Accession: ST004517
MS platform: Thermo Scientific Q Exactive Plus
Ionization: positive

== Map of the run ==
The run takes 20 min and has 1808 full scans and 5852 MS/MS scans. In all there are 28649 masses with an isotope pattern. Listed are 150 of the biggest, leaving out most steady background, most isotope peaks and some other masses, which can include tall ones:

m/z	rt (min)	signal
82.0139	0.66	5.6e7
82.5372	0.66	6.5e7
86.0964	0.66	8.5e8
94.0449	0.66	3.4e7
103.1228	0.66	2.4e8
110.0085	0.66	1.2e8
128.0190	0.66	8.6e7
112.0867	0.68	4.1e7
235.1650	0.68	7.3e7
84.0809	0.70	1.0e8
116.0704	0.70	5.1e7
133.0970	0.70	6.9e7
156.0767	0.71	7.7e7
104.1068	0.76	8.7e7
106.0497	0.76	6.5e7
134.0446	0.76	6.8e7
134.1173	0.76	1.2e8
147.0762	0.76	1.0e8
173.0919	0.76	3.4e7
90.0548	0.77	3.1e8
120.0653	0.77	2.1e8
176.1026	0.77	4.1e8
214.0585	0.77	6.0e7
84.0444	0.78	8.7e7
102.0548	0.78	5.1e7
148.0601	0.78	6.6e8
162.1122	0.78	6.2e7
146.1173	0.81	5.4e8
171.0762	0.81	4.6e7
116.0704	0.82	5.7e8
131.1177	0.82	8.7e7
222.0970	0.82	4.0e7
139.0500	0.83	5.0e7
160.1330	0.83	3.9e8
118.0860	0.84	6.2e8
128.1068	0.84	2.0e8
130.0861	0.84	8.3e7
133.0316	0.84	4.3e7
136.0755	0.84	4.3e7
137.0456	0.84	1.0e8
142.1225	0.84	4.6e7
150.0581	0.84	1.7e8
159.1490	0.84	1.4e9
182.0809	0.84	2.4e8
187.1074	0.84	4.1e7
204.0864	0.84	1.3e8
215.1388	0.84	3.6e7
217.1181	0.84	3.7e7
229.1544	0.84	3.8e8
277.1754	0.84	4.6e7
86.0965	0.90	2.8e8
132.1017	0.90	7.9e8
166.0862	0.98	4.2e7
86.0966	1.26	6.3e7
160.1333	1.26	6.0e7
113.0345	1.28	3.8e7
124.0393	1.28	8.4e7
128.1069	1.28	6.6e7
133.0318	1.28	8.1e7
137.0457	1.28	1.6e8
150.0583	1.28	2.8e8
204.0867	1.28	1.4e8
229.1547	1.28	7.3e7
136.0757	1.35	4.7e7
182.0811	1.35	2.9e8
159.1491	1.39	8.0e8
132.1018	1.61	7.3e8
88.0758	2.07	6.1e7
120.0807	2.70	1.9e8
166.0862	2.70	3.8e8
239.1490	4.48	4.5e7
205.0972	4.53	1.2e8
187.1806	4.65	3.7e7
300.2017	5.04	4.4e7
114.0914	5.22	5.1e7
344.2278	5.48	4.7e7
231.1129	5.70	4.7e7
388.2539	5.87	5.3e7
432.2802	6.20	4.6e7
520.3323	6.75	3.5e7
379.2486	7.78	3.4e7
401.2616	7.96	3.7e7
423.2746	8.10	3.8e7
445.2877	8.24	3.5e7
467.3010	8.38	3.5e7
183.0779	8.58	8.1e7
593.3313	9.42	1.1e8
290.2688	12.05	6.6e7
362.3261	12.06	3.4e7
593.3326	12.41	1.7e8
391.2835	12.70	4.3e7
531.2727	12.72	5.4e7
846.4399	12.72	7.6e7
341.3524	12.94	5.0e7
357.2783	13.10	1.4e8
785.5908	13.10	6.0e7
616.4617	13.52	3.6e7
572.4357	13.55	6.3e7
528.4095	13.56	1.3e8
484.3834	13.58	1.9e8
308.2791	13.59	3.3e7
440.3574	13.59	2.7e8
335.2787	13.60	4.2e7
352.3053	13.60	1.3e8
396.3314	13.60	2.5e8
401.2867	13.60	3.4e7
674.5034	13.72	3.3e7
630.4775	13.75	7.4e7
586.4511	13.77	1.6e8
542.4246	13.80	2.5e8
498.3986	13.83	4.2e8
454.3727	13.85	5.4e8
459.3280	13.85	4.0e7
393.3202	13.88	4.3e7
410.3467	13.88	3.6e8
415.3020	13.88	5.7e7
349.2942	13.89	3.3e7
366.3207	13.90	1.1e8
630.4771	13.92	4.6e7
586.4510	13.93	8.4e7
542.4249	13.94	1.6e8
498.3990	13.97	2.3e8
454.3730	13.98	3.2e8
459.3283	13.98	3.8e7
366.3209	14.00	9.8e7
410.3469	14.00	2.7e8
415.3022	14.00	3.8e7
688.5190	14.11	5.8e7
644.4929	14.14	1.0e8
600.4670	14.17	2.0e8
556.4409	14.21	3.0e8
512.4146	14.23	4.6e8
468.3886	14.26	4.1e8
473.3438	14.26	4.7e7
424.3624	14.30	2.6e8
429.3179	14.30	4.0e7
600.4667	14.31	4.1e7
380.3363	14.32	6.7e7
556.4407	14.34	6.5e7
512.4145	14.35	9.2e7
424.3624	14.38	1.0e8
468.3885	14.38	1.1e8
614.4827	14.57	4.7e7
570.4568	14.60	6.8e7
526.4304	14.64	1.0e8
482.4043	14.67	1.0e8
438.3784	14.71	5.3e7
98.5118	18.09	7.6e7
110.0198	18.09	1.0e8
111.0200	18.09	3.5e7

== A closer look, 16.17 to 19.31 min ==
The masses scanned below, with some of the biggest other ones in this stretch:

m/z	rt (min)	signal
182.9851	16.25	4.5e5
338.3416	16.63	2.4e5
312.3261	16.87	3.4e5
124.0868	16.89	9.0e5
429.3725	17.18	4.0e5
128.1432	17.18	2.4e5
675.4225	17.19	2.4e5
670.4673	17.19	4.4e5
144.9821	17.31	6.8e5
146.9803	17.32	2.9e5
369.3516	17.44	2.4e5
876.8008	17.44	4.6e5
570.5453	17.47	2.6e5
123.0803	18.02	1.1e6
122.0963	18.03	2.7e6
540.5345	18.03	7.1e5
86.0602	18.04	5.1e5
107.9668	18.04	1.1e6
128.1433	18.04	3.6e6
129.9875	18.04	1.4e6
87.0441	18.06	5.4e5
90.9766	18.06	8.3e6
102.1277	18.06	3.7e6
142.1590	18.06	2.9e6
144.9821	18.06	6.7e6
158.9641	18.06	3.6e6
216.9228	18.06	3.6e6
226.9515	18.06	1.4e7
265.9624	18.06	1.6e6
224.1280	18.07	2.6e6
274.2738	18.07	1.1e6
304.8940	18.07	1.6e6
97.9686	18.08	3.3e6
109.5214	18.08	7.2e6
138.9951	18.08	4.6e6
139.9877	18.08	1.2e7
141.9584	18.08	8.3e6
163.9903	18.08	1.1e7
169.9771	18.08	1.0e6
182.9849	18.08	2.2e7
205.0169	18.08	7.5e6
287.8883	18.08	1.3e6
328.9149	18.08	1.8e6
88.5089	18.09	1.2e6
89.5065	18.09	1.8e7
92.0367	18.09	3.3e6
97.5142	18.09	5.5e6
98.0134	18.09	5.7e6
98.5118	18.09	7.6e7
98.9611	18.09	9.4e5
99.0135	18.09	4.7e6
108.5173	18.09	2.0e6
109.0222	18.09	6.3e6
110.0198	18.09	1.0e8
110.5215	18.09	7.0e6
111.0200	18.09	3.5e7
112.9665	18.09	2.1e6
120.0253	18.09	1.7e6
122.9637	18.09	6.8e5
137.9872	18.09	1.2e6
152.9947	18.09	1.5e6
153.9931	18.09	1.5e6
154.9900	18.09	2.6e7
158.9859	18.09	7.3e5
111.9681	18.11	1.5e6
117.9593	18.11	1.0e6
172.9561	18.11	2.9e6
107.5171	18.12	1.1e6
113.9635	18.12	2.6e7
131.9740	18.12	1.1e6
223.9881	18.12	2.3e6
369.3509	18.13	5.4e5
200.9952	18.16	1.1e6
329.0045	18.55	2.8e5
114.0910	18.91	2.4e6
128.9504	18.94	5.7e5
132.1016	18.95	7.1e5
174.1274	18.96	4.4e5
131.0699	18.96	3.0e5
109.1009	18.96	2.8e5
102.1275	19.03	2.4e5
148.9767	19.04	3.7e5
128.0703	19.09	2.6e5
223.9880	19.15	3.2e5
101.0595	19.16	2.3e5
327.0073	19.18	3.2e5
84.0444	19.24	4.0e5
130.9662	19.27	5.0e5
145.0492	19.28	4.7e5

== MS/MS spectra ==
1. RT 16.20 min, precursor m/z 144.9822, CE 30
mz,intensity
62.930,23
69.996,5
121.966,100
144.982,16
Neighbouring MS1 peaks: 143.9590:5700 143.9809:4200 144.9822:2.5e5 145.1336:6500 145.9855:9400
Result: Likely inorganic or metal-containing ion. This scan alone may not settle the call.

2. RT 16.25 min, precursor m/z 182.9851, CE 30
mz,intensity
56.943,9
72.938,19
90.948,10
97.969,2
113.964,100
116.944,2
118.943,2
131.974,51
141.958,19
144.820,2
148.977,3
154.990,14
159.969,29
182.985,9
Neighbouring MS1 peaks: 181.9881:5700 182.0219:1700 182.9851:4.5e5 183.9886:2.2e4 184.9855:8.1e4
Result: Likely inorganic or metal-containing ion.

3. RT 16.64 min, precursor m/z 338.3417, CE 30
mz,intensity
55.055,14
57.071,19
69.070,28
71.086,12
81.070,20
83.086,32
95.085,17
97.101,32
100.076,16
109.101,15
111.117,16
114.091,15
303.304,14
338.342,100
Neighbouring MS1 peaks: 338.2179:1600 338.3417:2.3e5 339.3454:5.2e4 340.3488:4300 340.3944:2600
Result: Level 3: C22H43NO | [M+H]+ | FA 22:1 amide or isomer. Compound class: fatty acid amide.
Assigned peaks:
55.055: C4H7+
57.071: C4H9+
69.070: C5H9+
71.086: C5H11+
81.070: C6H9+
83.086: C6H11+
95.085: C7H11+
97.101: C7H13+
100.076: C5H10NO+
109.101: C8H13+
111.117: C8H15+
303.304: C22H39+ loss of H2O + NH3
338.342: precursor

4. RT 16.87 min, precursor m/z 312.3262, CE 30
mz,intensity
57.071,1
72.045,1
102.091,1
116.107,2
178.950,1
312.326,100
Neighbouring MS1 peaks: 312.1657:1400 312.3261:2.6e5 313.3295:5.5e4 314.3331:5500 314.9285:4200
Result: The ion is C20H42NO+.
Chance of each structure for C20H41NO [M+H]+:
0.47 N,N-dimethyloctadecanamide, CCCCCCCCCCCCCCCCCC(=O)N(C)C
0.08 Icosanamide, CCCCCCCCCCCCCCCCCCCC(N)=O
0.45 something else
Assigned peaks:
57.071: C4H9+
72.045: C3H6NO+
102.091: C5H12NO+
116.107: C6H14NO+ loss of C14H28
312.326: precursor

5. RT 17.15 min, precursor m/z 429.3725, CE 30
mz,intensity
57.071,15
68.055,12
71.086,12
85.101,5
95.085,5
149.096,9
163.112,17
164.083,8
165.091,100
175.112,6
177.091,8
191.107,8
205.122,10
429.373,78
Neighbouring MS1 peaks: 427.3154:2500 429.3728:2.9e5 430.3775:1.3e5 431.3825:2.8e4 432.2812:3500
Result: The ion is C29H49O2+. Class: Prenol lipids.
Chance of each structure:
0.12 Cc1c(C)c2c(c(C)c1O)C=CC(C)(CCCC(C)CCCC(C)CCCC(C)C)O2 as [M+H]+
0.09 Tocopherylquinone, CC1=C(C)C(=O)C(CCC(C)(O)CCCC(C)CCCC(C)CCCC(C)C)=C(C)C1=O as [M+H-H2O]+
0.04 Cc1c(C)c2c(c(C)c1O)CCC(C)(CCCC(C)CCCC(C)CCCC(C)(C)O)O2 as [M+H-H2O]+
0.03 13-hydroxy-alpha-tocopherol, Cc1c(C)c2c(c(C)c1O)CCC(C)(CCCC(C)CCCC(C)CCCC(C)CO)O2 as [M+H-H2O]+
0.72 something else
Assigned peaks:
57.071: C4H9+
71.086: C5H11+
85.101: C6H13+
95.085: C7H11+
149.096: C10H13O+
163.112: C11H15O+
165.091: C10H13O2+
175.112: C12H15O+
177.091: C11H13O2+
191.107: C12H15O2+
205.122: C13H17O2+
429.373: precursor

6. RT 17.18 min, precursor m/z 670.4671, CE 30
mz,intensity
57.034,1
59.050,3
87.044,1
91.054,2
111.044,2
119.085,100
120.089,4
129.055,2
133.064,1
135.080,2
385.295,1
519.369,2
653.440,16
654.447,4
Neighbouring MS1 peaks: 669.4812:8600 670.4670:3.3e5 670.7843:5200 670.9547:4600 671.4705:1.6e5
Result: Tentative composition C40H64NO7+.
Assigned peaks:
119.085: C9H11+
653.440: C40H61O7+ loss of NH3

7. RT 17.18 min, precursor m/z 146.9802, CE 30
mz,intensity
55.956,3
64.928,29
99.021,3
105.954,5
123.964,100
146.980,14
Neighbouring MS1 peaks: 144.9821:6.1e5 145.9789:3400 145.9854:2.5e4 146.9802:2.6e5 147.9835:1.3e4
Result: Likely inorganic or metal-containing ion.

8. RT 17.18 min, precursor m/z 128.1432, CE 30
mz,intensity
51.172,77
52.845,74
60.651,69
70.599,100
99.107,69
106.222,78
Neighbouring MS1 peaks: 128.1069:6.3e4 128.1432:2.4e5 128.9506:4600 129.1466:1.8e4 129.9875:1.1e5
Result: The ion is C8H18N+. This scan alone may not settle the call. Some main peaks are unassigned, so the spectrum may be mixed.

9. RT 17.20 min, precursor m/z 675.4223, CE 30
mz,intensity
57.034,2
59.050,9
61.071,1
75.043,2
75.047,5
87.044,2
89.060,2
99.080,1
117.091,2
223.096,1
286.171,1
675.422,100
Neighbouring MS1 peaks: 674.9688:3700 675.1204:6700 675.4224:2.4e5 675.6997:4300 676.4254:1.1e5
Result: Tentative composition C40H60NaO7+. This ion alone may not settle the call.
Assigned peaks:
57.034: C3H5O+
59.050: C3H7O+
87.044: C4H7O2+
99.080: C6H11O+
117.091: C6H13O2+
223.096: C12H15O4+
286.171: C22H22+•
675.422: precursor

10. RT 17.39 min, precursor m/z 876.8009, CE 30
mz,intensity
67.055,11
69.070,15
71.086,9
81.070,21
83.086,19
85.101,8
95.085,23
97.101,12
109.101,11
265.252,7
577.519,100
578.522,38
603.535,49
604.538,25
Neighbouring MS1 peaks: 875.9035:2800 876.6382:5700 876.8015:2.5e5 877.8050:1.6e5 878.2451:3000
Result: triacylglycerol; TG 52:2; C55H102O6; [M+NH4]+.
Assigned peaks:
67.055: C5H7+
69.070: C5H9+
71.086: C5H11+
81.070: C6H9+
83.086: C6H11+
85.101: C6H13+
95.085: C7H11+
97.101: C7H13+
109.101: C8H13+
265.252: C18H33O+
577.519: C37H69O4+
603.535: C39H71O4+

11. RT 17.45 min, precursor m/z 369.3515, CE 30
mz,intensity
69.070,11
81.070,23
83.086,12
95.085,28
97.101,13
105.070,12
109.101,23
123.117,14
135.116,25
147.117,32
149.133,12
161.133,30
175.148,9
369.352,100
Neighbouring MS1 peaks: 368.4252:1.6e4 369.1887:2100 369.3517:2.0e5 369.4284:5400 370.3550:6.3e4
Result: The ion is C27H45+. Class: Steroids and steroid derivatives.
Assigned peaks:
69.070: C5H9+
81.070: C6H9+
83.086: C6H11+
95.085: C7H11+
97.101: C7H13+
105.070: C8H9+
109.101: C8H13+
123.117: C9H15+
135.116: C10H15+
147.117: C11H15+
149.133: C11H17+
161.133: C12H17+
175.148: C13H19+ loss of C14H26
369.352: precursor

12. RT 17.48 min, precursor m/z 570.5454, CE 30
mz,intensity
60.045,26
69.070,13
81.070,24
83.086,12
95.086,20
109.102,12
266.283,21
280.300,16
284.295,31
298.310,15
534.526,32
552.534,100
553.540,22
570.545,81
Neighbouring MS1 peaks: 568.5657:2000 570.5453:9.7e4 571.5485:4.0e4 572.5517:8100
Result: Ion C35H72NO4+, likely [M+H]+ of C35H71NO4; structure open.
Assigned peaks:
60.045: C2H6NO+
69.070: C5H9+
81.070: C6H9+
83.086: C6H11+
95.086: C7H11+
109.102: C8H13+
266.283: C18H36N+
280.300: C19H38N+
284.295: C18H38NO+
298.310: C19H40NO+
534.526: C35H68NO2+ loss of 2 H2O
552.534: C35H70NO3+ loss of H2O
570.545: precursor

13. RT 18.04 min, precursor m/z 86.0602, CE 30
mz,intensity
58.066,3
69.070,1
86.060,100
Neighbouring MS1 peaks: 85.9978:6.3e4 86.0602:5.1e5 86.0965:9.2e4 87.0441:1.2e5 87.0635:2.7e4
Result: The ion is C4H8NO+.
Chance of each structure for C4H8NO [M]+:
0.10 1,1-dimethylaziridin-1-ium-2-one, C[N+]1(C)CC1=O
0.90 something else
Assigned peaks:
58.066: C3H8N+ loss of CO
86.060: precursor

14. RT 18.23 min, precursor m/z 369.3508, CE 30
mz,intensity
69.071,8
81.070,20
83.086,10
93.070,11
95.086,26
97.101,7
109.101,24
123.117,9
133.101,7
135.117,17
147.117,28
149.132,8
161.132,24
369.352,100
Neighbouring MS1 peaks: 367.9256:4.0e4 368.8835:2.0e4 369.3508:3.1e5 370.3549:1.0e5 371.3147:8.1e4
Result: The ion is C27H45+. Class: Steroids and steroid derivatives.
Assigned peaks:
69.071: C5H9+
81.070: C6H9+
83.086: C6H11+
93.070: C7H9+
95.086: C7H11+
97.101: C7H13+
109.101: C8H13+
123.117: C9H15+
133.101: C10H13+
135.117: C10H15+
147.117: C11H15+
149.132: C11H17+
161.132: C12H17+
369.352: precursor

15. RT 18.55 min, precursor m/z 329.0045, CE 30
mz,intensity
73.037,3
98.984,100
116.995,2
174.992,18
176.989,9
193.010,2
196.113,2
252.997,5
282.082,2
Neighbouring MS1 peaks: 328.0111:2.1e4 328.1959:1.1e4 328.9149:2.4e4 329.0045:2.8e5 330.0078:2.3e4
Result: Ion C10H14KN2O4S2+, likely [M+K]+ of C10H14N2O4S2; structure open. Class: Benzene and substituted derivatives.
Assigned peaks:
98.984: C2H4KO2+

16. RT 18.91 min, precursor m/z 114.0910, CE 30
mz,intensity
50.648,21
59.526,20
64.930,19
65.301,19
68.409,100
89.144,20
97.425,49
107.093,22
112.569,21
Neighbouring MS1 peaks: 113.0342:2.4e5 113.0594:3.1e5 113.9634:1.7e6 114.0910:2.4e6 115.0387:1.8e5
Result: Tentative composition C6H12NO+. This scan alone may not settle the call. Some main peaks are unassigned, so the spectrum may be mixed.

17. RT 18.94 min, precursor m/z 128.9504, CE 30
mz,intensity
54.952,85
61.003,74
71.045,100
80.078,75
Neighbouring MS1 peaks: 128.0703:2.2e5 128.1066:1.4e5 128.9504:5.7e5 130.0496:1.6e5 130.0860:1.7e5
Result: Tentative composition C2H3Cl2O2+. Some main peaks are unassigned, so the spectrum may be mixed.

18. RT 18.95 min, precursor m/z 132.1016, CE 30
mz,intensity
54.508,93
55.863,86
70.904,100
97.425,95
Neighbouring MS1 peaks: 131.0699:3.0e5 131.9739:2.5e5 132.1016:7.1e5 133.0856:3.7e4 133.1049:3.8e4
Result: Tentative composition C6H14NO2+. This scan alone may not settle the call. Some main peaks are unassigned, so the spectrum may be mixed.

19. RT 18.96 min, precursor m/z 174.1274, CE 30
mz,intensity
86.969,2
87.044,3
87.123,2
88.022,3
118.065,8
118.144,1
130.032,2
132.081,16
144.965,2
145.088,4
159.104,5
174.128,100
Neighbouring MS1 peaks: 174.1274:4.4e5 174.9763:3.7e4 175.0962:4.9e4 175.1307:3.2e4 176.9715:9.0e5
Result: Likely 2,2,4-Trimethyl-1,2-dihydroquinoline, CC1=CC(C)(C)Nc2ccccc21 or a close isomer (C12H15N, [M+H]+). Class: Quinolines and derivatives.
Chance of each structure for C12H15N [M+H]+:
0.46 2,2,4-Trimethyl-1,2-dihydroquinoline, CC1=CC(C)(C)Nc2ccccc21
0.54 something else
Assigned peaks:
118.065: C8H8N+ loss of C4H8
132.081: C9H10N+ loss of C3H6
145.088: C10H11N+•
159.104: C11H13N+•
174.128: precursor

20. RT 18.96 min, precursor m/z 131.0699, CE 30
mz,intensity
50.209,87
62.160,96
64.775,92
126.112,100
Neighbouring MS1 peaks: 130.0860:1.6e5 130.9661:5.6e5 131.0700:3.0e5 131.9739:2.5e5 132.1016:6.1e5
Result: Tentative composition C6H11O3+. This scan alone may not settle the call. Some main peaks are unassigned, so the spectrum may be mixed. The spectrum may be mixed.

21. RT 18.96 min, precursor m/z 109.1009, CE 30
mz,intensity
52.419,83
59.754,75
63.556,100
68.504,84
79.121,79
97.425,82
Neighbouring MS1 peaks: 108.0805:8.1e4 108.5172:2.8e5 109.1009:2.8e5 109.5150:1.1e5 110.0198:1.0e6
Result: Tentative composition C8H13+. May be an in-source fragment. Some main peaks are unassigned, so the spectrum may be mixed. The spectrum may be mixed.

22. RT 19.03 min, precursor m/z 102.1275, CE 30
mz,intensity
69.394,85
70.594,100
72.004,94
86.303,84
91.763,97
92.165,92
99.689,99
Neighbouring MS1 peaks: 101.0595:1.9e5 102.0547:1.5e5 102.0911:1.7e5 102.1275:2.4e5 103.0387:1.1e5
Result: Tentative composition C6H16N+. This scan alone may not settle the call. Some main peaks are unassigned, so the spectrum may be mixed. The spectrum may be mixed.

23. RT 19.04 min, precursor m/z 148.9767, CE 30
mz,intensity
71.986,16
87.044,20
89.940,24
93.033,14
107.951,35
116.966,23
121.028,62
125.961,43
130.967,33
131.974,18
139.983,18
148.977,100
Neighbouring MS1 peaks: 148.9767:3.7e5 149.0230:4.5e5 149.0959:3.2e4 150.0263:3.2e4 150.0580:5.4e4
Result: Likely inorganic or metal-containing ion. The spectrum may be mixed.

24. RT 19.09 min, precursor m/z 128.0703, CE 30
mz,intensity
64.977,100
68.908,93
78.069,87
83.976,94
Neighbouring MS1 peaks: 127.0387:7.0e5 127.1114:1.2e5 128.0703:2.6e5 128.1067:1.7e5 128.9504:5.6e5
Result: Tentative composition C6H10NO2+. Some main peaks are unassigned, so the spectrum may be mixed.

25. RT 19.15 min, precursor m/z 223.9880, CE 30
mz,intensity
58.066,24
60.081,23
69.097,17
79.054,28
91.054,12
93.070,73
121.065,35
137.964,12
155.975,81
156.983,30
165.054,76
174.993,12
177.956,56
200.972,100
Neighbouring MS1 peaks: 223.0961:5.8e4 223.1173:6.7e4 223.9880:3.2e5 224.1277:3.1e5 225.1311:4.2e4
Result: Unassigned. The spectrum may be mixed.

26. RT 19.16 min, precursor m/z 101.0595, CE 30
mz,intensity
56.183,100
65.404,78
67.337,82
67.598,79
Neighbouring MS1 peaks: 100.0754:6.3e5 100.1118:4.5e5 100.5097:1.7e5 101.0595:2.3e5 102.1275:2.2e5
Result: Tentative composition C5H9O2+. This scan alone may not settle the call. Some main peaks are unassigned, so the spectrum may be mixed. The spectrum may be mixed.

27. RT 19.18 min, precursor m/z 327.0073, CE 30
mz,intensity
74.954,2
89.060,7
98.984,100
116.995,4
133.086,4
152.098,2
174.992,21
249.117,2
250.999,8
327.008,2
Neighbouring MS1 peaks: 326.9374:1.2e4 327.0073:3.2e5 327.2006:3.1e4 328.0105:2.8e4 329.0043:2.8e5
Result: Tentative composition C9H19Cl3O4P+.
Chance of each structure for C9H18Cl3O4P [M+H]+:
0.19 Tris(2-chloropropyl) phosphate, CC(Cl)COP(=O)(OCC(C)Cl)OCC(C)Cl
0.17 Tris(1-chloro-2-propyl)phosphate, CC(CCl)OP(=O)(OC(C)CCl)OC(C)CCl
0.06 bis(1-chloropropan-2-yl) 2-chloropropyl phosphate, CC(Cl)COP(=O)(OC(C)CCl)OC(C)CCl
0.04 1-chloropropan-2-yl bis(2-chloropropyl) phosphate, CC(Cl)COP(=O)(OCC(C)Cl)OC(C)CCl
0.04 Tris(3-chloropropyl) phosphate, O=P(OCCCCl)(OCCCCl)OCCCCl
0.50 something else

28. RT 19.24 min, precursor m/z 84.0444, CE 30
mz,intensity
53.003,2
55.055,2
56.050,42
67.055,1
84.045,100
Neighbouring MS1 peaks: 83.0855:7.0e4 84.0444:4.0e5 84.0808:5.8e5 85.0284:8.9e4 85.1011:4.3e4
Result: Ion C4H6NO+, likely [M+H]+ of C4H5NO; structure open. The spectrum may be mixed.
Assigned peaks:
56.050: C3H6N+ loss of CO
84.045: precursor

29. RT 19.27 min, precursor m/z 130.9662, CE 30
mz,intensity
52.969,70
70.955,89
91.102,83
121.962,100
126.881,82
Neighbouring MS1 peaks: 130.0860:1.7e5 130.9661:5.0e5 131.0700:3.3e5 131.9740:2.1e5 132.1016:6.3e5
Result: Likely inorganic or metal-containing ion.

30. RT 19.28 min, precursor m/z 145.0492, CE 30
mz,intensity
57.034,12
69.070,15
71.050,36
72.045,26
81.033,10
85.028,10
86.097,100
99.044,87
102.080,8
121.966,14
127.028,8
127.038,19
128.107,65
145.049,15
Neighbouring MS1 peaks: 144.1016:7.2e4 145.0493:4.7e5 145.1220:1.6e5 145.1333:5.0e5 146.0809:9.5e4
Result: Mass differences fit CH2O2 to 99.044, C2H2O3 to 71.050. By mass alone: 99.044 C5H7O2+, 85.028 C4H5O2+, 81.033 C5H5O+, 72.045 C3H6NO+, 71.050 C4H7O+, 69.070 C5H9+. The spectrum may be mixed.

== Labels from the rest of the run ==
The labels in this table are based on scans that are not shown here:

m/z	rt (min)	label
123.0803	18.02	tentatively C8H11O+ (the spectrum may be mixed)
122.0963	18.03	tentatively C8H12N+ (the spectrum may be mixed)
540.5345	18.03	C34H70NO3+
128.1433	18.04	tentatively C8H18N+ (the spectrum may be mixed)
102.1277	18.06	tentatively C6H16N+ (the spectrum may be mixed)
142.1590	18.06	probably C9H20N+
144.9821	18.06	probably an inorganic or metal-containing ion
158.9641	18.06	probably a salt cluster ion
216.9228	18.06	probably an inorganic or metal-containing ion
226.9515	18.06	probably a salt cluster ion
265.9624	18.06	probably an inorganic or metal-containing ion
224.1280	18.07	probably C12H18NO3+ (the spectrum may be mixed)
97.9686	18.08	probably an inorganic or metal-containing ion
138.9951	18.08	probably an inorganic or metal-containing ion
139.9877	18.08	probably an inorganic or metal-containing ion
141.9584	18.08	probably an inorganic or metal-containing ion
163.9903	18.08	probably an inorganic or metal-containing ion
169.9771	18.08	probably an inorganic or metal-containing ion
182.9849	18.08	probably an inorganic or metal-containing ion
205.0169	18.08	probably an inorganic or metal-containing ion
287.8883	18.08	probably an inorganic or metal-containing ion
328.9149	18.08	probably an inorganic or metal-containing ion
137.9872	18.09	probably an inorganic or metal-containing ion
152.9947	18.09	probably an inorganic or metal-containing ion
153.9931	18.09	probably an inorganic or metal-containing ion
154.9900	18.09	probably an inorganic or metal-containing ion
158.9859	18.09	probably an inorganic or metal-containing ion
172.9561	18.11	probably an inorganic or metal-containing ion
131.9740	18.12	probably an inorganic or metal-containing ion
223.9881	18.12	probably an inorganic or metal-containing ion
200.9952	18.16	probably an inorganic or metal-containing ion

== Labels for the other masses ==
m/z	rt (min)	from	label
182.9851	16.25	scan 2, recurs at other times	probably an inorganic or metal-containing ion (perhaps background, or a peak's tail)
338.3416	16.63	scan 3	tentatively FA 22:1 amide or an isomer, C22H43NO [M+H]+, usually a lab contaminant
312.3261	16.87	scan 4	C20H42NO+
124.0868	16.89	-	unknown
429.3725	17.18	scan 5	C29H49O2+
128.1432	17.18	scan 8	probably C8H18N+ (the spectrum may be mixed)
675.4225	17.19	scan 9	tentatively C40H60NaO7+
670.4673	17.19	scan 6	tentatively C40H64NO7+
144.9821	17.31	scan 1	probably an inorganic or metal-containing ion
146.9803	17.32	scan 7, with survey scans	probably an isotope peak of 144.9821
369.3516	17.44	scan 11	C27H45+
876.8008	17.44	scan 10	TG 52:2, C55H102O6 [M+NH4]+
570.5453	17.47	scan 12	probably C35H71NO4 [M+H]+
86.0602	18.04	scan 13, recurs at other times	C4H8NO+ (perhaps background, or a peak's tail)
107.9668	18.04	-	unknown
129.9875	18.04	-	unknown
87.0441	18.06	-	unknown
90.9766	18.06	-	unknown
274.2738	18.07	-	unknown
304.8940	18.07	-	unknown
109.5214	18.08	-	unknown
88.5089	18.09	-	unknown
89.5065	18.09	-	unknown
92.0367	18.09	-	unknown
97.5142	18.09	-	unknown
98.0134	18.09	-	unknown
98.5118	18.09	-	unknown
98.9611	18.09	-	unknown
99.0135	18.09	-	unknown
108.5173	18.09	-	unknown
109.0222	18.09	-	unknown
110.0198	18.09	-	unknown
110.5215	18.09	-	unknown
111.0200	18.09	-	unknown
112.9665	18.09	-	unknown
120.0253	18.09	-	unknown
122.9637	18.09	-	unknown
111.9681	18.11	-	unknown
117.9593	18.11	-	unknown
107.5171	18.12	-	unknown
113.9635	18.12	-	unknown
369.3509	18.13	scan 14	C27H45+
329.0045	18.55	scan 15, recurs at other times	probably C10H14N2O4S2 [M+K]+ (perhaps background, or a peak's tail)
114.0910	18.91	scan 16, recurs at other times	tentatively C6H12NO+ (the spectrum may be mixed) (perhaps background, or a peak's tail)
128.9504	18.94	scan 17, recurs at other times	tentatively C2H3Cl2O2+ (the spectrum may be mixed) (perhaps background, or a peak's tail)
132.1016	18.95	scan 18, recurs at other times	tentatively C6H14NO2+ (the spectrum may be mixed) (perhaps background, or a peak's tail)
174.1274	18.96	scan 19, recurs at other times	likely 2,2,4-Trimethyl-1,2-dihydroquinoline or an isomer, C12H15N [M+H]+, usually a lab contaminant (perhaps background, or a peak's tail)
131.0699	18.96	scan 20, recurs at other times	tentatively C6H11O3+ (the spectrum may be mixed) (perhaps background, or a peak's tail)
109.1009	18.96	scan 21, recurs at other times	tentatively C8H13+ (the spectrum may be mixed) (perhaps background, or a peak's tail)
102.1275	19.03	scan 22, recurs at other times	tentatively C6H16N+ (the spectrum may be mixed) (perhaps background, or a peak's tail)
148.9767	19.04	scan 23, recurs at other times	probably an inorganic or metal-containing ion (perhaps background, or a peak's tail)
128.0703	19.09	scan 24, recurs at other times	tentatively C6H10NO2+ (the spectrum may be mixed) (perhaps background, or a peak's tail)
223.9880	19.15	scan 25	unknown
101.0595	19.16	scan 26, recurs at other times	tentatively C5H9O2+ (the spectrum may be mixed) (perhaps background, or a peak's tail)
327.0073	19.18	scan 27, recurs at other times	tentatively C9H19Cl3O4P+ (perhaps background, or a peak's tail)
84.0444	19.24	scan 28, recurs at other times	probably C4H5NO [M+H]+ (the spectrum may be mixed) (perhaps background, or a peak's tail)
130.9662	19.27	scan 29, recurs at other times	probably an inorganic or metal-containing ion (perhaps background, or a peak's tail)
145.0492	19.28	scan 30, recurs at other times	unknown (perhaps background, or a peak's tail)